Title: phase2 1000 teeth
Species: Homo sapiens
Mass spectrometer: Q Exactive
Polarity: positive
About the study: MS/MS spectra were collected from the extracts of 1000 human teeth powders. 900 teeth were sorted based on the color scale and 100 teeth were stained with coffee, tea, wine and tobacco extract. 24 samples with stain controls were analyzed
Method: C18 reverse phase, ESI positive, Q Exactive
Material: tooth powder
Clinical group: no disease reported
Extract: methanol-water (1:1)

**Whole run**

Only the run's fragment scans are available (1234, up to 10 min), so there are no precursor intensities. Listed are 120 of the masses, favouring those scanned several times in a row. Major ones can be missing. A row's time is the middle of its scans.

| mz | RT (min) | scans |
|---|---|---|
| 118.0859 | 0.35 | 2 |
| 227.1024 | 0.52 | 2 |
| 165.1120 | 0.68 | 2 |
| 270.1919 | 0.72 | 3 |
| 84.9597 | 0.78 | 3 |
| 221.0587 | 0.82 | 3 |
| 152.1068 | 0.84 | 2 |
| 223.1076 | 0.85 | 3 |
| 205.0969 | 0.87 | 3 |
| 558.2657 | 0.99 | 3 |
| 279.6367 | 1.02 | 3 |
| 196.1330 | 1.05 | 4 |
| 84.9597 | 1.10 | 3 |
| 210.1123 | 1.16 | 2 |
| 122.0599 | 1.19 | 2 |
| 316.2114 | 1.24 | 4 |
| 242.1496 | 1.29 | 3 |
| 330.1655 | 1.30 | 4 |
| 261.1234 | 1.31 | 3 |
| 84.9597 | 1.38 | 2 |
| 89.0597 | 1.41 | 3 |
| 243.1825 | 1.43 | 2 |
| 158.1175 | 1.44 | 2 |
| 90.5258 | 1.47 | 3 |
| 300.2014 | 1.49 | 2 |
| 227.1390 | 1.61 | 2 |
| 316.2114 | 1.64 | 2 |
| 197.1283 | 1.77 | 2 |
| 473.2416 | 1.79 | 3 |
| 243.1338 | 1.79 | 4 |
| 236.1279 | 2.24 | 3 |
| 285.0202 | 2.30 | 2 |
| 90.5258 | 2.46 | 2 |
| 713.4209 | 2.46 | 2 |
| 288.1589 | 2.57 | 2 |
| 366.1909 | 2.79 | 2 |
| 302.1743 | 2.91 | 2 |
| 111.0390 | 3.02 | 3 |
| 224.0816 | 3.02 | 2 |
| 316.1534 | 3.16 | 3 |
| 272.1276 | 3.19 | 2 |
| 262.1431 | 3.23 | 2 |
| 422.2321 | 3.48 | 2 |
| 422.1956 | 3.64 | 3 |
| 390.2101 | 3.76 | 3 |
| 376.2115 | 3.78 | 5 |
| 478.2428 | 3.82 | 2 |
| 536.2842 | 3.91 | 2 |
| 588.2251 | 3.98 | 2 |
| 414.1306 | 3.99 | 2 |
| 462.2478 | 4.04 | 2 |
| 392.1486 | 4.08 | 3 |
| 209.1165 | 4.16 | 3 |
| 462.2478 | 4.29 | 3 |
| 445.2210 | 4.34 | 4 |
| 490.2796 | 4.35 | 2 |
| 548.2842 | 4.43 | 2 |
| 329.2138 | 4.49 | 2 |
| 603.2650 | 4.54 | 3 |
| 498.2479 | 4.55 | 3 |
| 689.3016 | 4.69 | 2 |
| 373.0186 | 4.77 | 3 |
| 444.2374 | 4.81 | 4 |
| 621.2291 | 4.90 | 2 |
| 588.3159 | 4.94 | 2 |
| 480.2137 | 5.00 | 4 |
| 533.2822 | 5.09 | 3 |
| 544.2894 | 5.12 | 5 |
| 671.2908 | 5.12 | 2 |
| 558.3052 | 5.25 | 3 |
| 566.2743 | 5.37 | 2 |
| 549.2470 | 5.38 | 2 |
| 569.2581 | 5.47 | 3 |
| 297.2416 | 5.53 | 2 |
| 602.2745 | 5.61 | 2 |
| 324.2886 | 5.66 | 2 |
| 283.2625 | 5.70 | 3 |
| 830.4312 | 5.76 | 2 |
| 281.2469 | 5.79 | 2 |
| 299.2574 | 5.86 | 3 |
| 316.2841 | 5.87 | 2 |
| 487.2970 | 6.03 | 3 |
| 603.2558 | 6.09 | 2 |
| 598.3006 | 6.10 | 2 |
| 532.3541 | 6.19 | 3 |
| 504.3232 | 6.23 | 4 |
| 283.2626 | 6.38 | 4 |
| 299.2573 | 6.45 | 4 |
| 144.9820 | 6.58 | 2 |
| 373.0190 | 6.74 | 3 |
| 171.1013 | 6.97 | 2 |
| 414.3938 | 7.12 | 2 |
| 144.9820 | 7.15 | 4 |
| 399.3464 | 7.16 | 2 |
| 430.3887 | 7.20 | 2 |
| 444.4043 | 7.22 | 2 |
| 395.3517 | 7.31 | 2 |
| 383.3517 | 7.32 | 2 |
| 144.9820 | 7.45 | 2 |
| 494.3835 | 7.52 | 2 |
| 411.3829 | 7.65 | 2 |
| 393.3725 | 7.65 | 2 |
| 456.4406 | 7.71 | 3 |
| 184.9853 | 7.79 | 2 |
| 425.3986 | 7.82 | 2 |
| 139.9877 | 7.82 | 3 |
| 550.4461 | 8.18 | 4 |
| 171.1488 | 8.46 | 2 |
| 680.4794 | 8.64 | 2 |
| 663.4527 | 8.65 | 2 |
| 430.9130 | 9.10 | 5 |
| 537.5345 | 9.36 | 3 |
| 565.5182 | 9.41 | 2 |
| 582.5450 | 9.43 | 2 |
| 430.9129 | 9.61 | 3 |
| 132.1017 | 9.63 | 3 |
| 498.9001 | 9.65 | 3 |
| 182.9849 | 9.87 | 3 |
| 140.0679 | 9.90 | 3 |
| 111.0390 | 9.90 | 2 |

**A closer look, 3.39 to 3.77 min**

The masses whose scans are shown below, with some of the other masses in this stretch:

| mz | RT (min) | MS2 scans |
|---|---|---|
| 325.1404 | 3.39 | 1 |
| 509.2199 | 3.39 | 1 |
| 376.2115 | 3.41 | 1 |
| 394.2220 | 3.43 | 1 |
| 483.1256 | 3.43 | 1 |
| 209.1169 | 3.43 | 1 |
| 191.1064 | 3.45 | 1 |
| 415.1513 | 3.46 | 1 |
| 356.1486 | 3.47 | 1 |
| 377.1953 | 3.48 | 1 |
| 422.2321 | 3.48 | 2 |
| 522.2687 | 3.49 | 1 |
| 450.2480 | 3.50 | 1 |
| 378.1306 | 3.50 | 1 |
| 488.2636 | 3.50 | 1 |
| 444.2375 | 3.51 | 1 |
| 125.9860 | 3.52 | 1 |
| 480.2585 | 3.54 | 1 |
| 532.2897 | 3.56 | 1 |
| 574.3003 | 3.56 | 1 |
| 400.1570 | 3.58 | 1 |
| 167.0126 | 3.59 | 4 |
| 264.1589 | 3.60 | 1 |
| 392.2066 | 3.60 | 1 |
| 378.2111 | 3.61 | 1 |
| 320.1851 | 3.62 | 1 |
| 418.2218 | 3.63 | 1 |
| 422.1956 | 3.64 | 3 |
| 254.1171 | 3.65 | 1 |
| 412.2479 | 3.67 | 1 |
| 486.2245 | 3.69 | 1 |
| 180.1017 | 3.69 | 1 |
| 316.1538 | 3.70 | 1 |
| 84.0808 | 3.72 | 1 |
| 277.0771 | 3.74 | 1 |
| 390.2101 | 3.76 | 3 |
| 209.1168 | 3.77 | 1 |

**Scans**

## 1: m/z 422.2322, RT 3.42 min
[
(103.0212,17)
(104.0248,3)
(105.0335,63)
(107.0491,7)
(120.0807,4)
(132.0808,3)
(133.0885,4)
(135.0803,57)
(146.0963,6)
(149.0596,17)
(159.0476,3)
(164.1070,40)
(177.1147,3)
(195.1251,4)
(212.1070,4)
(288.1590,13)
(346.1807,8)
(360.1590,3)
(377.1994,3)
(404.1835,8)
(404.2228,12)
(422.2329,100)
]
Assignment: Ion formula C26H32NO4+; adduct and structure open. Estimated probability 0.96.
Peak formulas, by exact mass:
- 422.2329: C26H32NO4+ (precursor)
- 404.2228: C26H30NO3+ (H2O lost)
- 360.1590: C23H22NO3+
- 346.1807: C23H24NO2+ (C3H8O2 lost)
- 288.1590: C17H22NO3+
- 212.1070: C14H14NO+
- 164.1070: C10H14NO+
- 149.0596: C9H9O2+
- 146.0963: C10H12N+
- 135.0803: C9H11O+
- 132.0808: C9H10N+
- 120.0807: C8H10N+
- 107.0491: C7H7O+
- 105.0335: C7H5O+

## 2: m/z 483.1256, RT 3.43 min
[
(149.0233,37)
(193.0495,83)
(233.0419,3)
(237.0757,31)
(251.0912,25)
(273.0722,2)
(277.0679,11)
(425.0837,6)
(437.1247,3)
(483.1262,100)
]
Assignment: Likely formula C23H24O10 ([M+Na]+, ion C23H24NaO10+). Estimated probability 0.96.
Peak formulas, by exact mass:
- 483.1262: C23H24NaO10+ (precursor)
- 425.0837: C20H18NaO9+ (C3H6O lost)
- 277.0679: C12H14NaO6+
- 251.0912: C13H15O5+
- 237.0757: C12H13O5+
- 193.0495: C10H9O4+
- 149.0233: C8H5O3+

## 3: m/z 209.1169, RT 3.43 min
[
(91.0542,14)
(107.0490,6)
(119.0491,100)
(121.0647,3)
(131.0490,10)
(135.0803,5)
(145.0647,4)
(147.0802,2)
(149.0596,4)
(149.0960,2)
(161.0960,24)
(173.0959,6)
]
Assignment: Ion formula C12H17O3+; adduct and structure open. Estimated probability 1.00.
Peak formulas, by exact mass:
- 173.0959: C12H13O+ (2 H2O lost)
- 161.0960: C11H13O+ (CH4O2 lost)
- 149.0596: C9H9O2+ (C3H8O lost)
- 145.0647: C10H9O+
- 135.0803: C9H11O+ (C3H6O2 lost)
- 131.0490: C9H7O+
- 119.0491: C8H7O+ (C4H10O2 lost)
- 107.0490: C7H7O+
- 91.0542: C7H7+

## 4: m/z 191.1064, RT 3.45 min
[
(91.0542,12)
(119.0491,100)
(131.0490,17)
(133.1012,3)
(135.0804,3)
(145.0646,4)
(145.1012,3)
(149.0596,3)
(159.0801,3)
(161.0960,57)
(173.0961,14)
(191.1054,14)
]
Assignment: Ion formula C12H15O2+; adduct and structure open. Possibly formed in the source. Estimated probability 1.00.
Peak formulas, by exact mass:
- 191.1054: C12H15O2+ (precursor)
- 173.0961: C12H13O+ (H2O lost)
- 161.0960: C11H13O+ (CH2O lost)
- 145.0646: C10H9O+ (C2H6O lost)
- 131.0490: C9H7O+ (C3H8O lost)
- 119.0491: C8H7O+ (C4H8O lost)
- 91.0542: C7H7+

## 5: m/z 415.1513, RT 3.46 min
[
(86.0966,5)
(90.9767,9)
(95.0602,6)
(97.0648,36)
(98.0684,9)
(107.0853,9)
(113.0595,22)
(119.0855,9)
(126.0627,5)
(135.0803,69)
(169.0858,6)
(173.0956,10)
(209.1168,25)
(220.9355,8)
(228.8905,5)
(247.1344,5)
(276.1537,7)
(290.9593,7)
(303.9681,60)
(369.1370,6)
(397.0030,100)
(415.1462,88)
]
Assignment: Low-mass fragments fit 135.0803 C9H11O+, 119.0855 C9H11+, 113.0595 C6H9O2+, 107.0853 C8H11+, 97.0648 C6H9O+, 95.0602 C5H7N2+.

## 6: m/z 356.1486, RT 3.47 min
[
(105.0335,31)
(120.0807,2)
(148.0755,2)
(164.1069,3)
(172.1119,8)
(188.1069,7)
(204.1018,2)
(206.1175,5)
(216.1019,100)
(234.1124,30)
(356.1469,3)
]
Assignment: Ion formula C20H22NO5+; adduct and structure open. Estimated probability 1.00.
Peak formulas, by exact mass:
- 356.1469: C20H22NO5+ (precursor)
- 234.1124: C13H16NO3+
- 216.1019: C13H14NO2+
- 206.1175: C12H16NO2+
- 188.1069: C12H14NO+
- 172.1119: C12H14N+
- 105.0335: C7H5O+

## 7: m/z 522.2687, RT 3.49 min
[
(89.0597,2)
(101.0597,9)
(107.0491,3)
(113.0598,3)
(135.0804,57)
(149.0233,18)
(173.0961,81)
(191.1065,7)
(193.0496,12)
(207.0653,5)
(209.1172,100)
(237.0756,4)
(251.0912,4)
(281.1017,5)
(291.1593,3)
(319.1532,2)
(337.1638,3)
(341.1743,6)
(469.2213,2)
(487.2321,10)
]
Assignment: Tentative composition C27H40NO9+. Estimated probability 0.51.
Peak formulas, by exact mass:
- 487.2321: C27H35O8+ (H2O + NH3 lost)
- 341.1743: C21H25O4+
- 281.1017: C14H17O6+
- 209.1172: C12H17O3+
- 207.0653: C11H11O4+
- 193.0496: C10H9O4+
- 191.1065: C12H15O2+
- 173.0961: C12H13O+
- 149.0233: C8H5O3+
- 135.0804: C9H11O+
- 101.0597: C5H9O2+

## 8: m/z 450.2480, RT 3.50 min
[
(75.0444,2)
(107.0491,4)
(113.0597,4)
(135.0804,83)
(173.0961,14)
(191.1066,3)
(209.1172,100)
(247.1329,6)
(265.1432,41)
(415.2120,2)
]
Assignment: Likely formula C24H32O7 ([M+NH4]+, ion C24H36NO7+). Estimated probability 1.00.
Peak formulas, by exact mass:
- 265.1432: C15H21O4+
- 247.1329: C15H19O3+
- 209.1172: C12H17O3+
- 173.0961: C12H13O+
- 135.0804: C9H11O+
- 113.0597: C6H9O2+
- 107.0491: C7H7O+

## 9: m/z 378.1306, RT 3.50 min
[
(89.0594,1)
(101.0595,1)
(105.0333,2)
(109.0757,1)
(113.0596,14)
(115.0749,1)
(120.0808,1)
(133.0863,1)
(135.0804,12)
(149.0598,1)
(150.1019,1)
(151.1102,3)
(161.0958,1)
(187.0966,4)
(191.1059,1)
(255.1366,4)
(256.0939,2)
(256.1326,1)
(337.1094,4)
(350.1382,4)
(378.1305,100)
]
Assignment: Ion formula C20H21NNaO5+; adduct and structure open. Another ion of the same compound would help confirm this. Estimated probability 0.98.
Peak formulas, by exact mass:
- 378.1305: C20H21NNaO5+ (precursor)
- 256.1326: C16H18NO2+
- 256.0939: C13H15NNaO3+
- 191.1059: C12H15O2+
- 187.0966: C9H15O4+
- 161.0958: C11H13O+
- 149.0598: C9H9O2+
- 135.0804: C9H11O+
- 120.0808: C8H10N+
- 115.0749: C6H11O2+
- 113.0596: C6H9O2+
- 105.0333: C7H5O+
- 101.0595: C5H9O2+

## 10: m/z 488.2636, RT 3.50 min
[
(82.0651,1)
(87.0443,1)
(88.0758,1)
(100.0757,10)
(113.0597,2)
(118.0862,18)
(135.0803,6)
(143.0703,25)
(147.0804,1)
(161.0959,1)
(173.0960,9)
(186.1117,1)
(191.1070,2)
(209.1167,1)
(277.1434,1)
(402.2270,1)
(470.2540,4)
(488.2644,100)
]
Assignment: Ion formula C27H38NO7+; adduct and structure open. Estimated probability 0.97. Likely class: Benzene and substituted derivatives.
Peak formulas, by exact mass:
- 488.2644: C27H38NO7+ (precursor)
- 470.2540: C27H36NO6+ (H2O lost)
- 209.1167: C12H17O3+
- 191.1070: C12H15O2+
- 173.0960: C12H13O+
- 143.0703: C7H11O3+
- 135.0803: C9H11O+
- 118.0862: C5H12NO2+
- 113.0597: C6H9O2+
- 100.0757: C5H10NO+

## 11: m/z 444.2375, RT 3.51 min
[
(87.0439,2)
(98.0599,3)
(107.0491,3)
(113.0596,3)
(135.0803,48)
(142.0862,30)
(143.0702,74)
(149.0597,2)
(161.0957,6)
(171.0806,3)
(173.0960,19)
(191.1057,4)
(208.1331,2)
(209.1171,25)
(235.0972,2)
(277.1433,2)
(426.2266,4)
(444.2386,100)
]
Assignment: Ion formula C25H34NO6+; adduct and structure open. Estimated probability 0.99.
Peak formulas, by exact mass:
- 444.2386: C25H34NO6+ (precursor)
- 426.2266: C25H32NO5+ (H2O lost)
- 209.1171: C12H17O3+
- 191.1057: C12H15O2+
- 173.0960: C12H13O+
- 161.0957: C11H13O+
- 143.0702: C7H11O3+
- 142.0862: C7H12NO2+
- 135.0803: C9H11O+
- 113.0596: C6H9O2+

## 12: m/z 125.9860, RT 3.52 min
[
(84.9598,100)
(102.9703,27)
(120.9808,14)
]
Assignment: Likely calcium adduct ion: CaC3H4NO2+. Estimated probability 0.65.

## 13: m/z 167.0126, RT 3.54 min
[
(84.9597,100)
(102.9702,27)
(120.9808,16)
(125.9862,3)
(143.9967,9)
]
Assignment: Likely inorganic or metal-containing ion. Estimated probability 0.80.

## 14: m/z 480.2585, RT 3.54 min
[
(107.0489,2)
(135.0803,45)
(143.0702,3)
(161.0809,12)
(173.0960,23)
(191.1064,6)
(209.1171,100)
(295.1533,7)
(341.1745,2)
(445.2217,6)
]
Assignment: Likely formula C25H34O8 ([M+NH4]+, ion C25H38NO8+). Estimated probability 0.99.
Peak formulas, by exact mass:
- 445.2217: C25H33O7+ (H2O + NH3 lost)
- 295.1533: C16H23O5+
- 209.1171: C12H17O3+
- 191.1064: C12H15O2+
- 173.0960: C12H13O+
- 161.0809: C7H13O4+
- 135.0803: C9H11O+

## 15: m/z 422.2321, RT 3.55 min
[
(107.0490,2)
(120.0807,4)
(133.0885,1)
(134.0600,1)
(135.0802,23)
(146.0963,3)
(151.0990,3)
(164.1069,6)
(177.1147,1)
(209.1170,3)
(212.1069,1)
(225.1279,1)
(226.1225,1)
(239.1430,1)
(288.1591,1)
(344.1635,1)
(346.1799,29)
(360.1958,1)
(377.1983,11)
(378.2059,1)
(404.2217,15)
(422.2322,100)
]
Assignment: Ion formula C26H32NO4+; adduct and structure open. Estimated probability 1.00.
Peak formulas, by exact mass:
- 422.2322: C26H32NO4+ (precursor)
- 404.2217: C26H30NO3+ (H2O lost)
- 377.1983: C24H27NO3+•
- 360.1958: C24H26NO2+ (C2H6O2 lost)
- 346.1799: C23H24NO2+ (C3H8O2 lost)
- 288.1591: C17H22NO3+
- 239.1430: C17H19O+
- 226.1225: C15H16NO+
- 209.1170: C12H17O3+
- 164.1069: C10H14NO+
- 151.0990: C9H13NO+•
- 146.0963: C10H12N+
- 135.0802: C9H11O+
- 120.0807: C8H10N+
- 107.0490: C7H7O+

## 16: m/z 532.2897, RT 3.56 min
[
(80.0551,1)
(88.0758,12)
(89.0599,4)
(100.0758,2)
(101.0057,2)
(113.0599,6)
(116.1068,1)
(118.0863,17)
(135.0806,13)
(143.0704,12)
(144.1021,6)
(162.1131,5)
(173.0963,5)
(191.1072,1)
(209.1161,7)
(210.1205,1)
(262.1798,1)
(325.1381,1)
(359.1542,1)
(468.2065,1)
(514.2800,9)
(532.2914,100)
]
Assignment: Likely formula C29H41NO8 ([M+H]+, ion C29H42NO8+). Estimated probability 0.84.
Peak formulas, by exact mass:
- 532.2914: C29H42NO8+ (precursor)
- 514.2800: C29H40NO7+ (H2O lost)
- 262.1798: C16H24NO2+
- 191.1072: C12H15O2+
- 173.0963: C12H13O+
- 162.1131: C7H16NO3+
- 144.1021: C7H14NO2+
- 143.0704: C7H11O3+
- 135.0806: C9H11O+
- 118.0863: C5H12NO2+
- 116.1068: C6H14NO+
- 113.0599: C6H9O2+
- 100.0758: C5H10NO+
- 88.0758: C4H10NO+

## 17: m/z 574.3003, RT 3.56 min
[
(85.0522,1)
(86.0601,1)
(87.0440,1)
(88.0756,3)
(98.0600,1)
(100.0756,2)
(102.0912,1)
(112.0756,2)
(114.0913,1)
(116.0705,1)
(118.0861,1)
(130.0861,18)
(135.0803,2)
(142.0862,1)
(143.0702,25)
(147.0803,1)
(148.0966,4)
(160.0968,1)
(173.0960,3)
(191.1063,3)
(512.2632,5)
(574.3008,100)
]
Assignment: Candidate ion formulas, none certain: C31H44NO9+ 0.76. If C31H44NO9+: fragment formulas: 512.2632 C29H38NO7+, 191.1063 C12H15O2+, 173.0960 C12H13O+, 143.0702 C7H11O3+, 135.0803 C9H11O+.

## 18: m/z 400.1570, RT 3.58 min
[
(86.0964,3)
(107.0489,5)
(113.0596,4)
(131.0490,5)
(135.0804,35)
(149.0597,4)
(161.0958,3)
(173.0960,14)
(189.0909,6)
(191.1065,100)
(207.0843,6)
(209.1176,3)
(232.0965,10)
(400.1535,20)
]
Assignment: Likely formula C22H25NO4S ([M+H]+, ion C22H26NO4S+). Estimated probability 0.76.
Peak formulas, by exact mass:
- 400.1535: C22H26NO4S+ (precursor)
- 232.0965: C13H14NO3+
- 207.0843: C12H15OS+
- 191.1065: C12H15O2+
- 189.0909: C12H13O2+
- 173.0960: C12H13O+
- 135.0804: C9H11O+
- 131.0490: C9H7O+
- 113.0596: C6H9O2+
- 107.0489: C7H7O+

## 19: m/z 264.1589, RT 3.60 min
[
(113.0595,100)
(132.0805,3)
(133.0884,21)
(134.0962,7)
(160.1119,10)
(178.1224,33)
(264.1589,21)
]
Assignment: Ion formula C15H22NO3+; adduct and structure open. Estimated probability 0.99.
Peak formulas, by exact mass:
- 264.1589: C15H22NO3+ (precursor)
- 178.1224: C11H16NO+ (C4H6O2 lost)
- 160.1119: C11H14N+
- 134.0962: C9H12N+
- 113.0595: C6H9O2+

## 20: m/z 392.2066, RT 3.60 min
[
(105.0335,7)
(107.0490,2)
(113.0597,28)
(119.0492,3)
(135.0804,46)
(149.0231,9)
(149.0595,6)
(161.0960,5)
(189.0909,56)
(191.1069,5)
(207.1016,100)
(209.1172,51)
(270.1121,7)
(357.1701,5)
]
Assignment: Likely formula C21H26O6 ([M+NH4]+, ion C21H30NO6+). Estimated probability 0.93. Likely class: Benzene and substituted derivatives.
Peak formulas, by exact mass:
- 357.1701: C21H25O5+ (H2O + NH3 lost)
- 209.1172: C12H17O3+
- 207.1016: C12H15O3+
- 191.1069: C12H15O2+
- 189.0909: C12H13O2+
- 161.0960: C11H13O+
- 149.0595: C9H9O2+
- 149.0231: C8H5O3+
- 135.0804: C9H11O+
- 113.0597: C6H9O2+
- 105.0335: C7H5O+

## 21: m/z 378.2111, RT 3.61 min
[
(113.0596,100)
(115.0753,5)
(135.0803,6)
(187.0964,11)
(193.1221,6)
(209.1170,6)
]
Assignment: Candidate ion formulas, none certain: C17H32NO8+ 0.80. Top candidate: [M+NH4]+ of C17H28O8. If C17H32NO8+: fragments: 193.1221 C12H17O2+, 187.0964 C9H15O4+, 135.0803 C9H11O+, 115.0753 C6H11O2+, 113.0596 C6H9O2+.

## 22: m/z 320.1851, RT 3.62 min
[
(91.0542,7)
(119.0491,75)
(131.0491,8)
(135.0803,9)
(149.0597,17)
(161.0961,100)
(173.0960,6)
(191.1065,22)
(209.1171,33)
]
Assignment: Ion formula C18H26NO4+; adduct and structure open. Estimated probability 1.00.
Peak formulas, by exact mass:
- 209.1171: C12H17O3+
- 191.1065: C12H15O2+
- 173.0960: C12H13O+
- 161.0961: C11H13O+
- 149.0597: C9H9O2+
- 135.0803: C9H11O+
- 131.0491: C9H7O+
- 119.0491: C8H7O+
- 91.0542: C7H7+

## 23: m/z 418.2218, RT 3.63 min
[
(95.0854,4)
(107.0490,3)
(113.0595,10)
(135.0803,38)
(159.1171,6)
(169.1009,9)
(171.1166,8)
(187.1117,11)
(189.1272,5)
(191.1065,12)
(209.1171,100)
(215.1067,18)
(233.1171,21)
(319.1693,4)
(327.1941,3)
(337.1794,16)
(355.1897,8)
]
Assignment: Likely formula C23H28O6 ([M+NH4]+, ion C23H32NO6+). Estimated probability 0.96.
Peak formulas, by exact mass:
- 355.1897: C22H27O4+ (CH5NO2 lost)
- 337.1794: C22H25O3+
- 233.1171: C14H17O3+
- 215.1067: C14H15O2+
- 209.1171: C12H17O3+
- 191.1065: C12H15O2+
- 189.1272: C13H17O+
- 187.1117: C13H15O+
- 171.1166: C13H15+
- 169.1009: C13H13+
- 159.1171: C12H15+
- 135.0803: C9H11O+
- 113.0595: C6H9O2+

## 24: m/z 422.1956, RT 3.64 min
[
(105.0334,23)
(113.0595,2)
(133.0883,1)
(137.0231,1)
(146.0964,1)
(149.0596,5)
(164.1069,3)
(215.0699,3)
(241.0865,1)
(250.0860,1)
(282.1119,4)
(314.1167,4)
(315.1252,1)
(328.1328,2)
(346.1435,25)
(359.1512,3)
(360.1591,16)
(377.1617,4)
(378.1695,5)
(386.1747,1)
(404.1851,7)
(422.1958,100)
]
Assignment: Likely formula C25H27NO5 ([M+H]+, ion C25H28NO5+). Estimated probability 0.97.
Peak formulas, by exact mass:
- 422.1958: C25H28NO5+ (precursor)
- 404.1851: C25H26NO4+ (H2O lost)
- 378.1695: C23H24NO4+ (C2H4O lost)
- 377.1617: C23H23NO4+•
- 360.1591: C23H22NO3+ (C2H6O2 lost)
- 359.1512: C23H21NO3+•
- 346.1435: C22H20NO3+ (C3H8O2 lost)
- 328.1328: C22H18NO2+
- 282.1119: C17H16NO3+
- 215.0699: C13H11O3+
- 164.1069: C10H14NO+
- 149.0596: C9H9O2+
- 137.0231: C7H5O3+
- 113.0595: C6H9O2+
- 105.0334: C7H5O+

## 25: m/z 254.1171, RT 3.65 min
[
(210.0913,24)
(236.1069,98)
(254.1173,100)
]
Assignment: Likely formula C16H15NO2 ([M+H]+, ion C16H16NO2+). Estimated probability 0.91.
Peak formulas, by exact mass:
- 254.1173: C16H16NO2+ (precursor)
- 236.1069: C16H14NO+ (H2O lost)
- 210.0913: C14H12NO+ (C2H4O lost)

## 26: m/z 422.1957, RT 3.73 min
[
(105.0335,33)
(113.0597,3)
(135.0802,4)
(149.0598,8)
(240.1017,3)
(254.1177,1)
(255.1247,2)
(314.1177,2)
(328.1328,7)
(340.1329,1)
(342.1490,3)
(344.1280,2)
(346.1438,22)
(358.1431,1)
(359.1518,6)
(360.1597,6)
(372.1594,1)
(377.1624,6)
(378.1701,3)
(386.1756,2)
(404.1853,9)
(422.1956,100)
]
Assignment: Ion formula C25H28NO5+; adduct and structure open. Estimated probability 0.98.
Peak formulas, by exact mass:
- 422.1956: C25H28NO5+ (precursor)
- 404.1853: C25H26NO4+ (H2O lost)
- 386.1756: C25H24NO3+ (2 H2O lost)
- 378.1701: C23H24NO4+ (C2H4O lost)
- 377.1624: C23H23NO4+•
- 360.1597: C23H22NO3+ (C2H6O2 lost)
- 359.1518: C23H21NO3+•
- 346.1438: C22H20NO3+ (C3H8O2 lost)
- 344.1280: C22H18NO3+
- 342.1490: C23H20NO2+
- 328.1328: C22H18NO2+
- 240.1017: C15H14NO2+
- 149.0598: C9H9O2+
- 135.0802: C9H11O+
- 113.0597: C6H9O2+
- 105.0335: C7H5O+

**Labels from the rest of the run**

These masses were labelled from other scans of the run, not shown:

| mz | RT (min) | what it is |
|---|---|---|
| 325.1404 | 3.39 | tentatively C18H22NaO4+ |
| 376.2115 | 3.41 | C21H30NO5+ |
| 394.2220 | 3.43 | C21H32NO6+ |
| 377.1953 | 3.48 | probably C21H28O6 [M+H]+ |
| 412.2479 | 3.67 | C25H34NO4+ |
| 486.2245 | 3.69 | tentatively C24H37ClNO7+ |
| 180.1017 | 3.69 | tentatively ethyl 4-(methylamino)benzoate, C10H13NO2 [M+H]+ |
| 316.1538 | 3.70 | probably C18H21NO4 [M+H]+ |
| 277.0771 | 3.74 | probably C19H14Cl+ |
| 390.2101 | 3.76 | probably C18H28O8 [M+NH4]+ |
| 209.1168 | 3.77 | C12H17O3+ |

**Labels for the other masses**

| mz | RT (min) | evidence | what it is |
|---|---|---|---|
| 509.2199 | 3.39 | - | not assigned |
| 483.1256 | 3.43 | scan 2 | probably C23H24O10 [M+Na]+ |
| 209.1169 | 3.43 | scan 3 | C12H17O3+ |
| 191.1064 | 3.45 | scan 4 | C12H15O2+ |
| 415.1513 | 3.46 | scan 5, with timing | probably [M+K]+ of the molecule that gives 377.1953 (C21H28O6) |
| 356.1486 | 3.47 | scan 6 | C20H22NO5+ |
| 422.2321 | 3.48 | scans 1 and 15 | C26H32NO4+ |
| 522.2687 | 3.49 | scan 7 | tentatively C27H40NO9+ |
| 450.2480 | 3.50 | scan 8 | probably C24H32O7 [M+NH4]+ |
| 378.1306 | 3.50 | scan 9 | probably C20H21NNaO5+ |
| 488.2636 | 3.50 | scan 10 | C27H38NO7+ |
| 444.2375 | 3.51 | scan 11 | C25H34NO6+ |
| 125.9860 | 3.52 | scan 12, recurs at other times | probably a calcium adduct ion (perhaps background, or a peak's tail) |
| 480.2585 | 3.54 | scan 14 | probably C25H34O8 [M+NH4]+ |
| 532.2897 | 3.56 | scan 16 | probably C29H41NO8 [M+H]+ |
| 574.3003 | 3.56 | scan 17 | not assigned |
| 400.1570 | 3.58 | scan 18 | probably C22H25NO4S [M+H]+ |
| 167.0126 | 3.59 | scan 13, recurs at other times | probably an inorganic or metal-containing ion (perhaps background, or a peak's tail) |
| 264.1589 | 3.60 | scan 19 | C15H22NO3+ |
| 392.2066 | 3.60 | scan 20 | probably C21H26O6 [M+NH4]+ |
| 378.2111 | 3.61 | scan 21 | not assigned |
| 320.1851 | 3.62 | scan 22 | C18H26NO4+ |
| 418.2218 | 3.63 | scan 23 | probably C23H28O6 [M+NH4]+ |
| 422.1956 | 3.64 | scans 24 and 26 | probably C25H27NO5 [M+H]+ |
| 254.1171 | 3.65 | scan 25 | probably C16H15NO2 [M+H]+ |
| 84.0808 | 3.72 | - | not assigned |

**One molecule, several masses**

- At 3.48 min, 2 masses probably come from one molecule, C21H28O6: 377.1953 [M+H]+ and 415.1513 [M+K]+.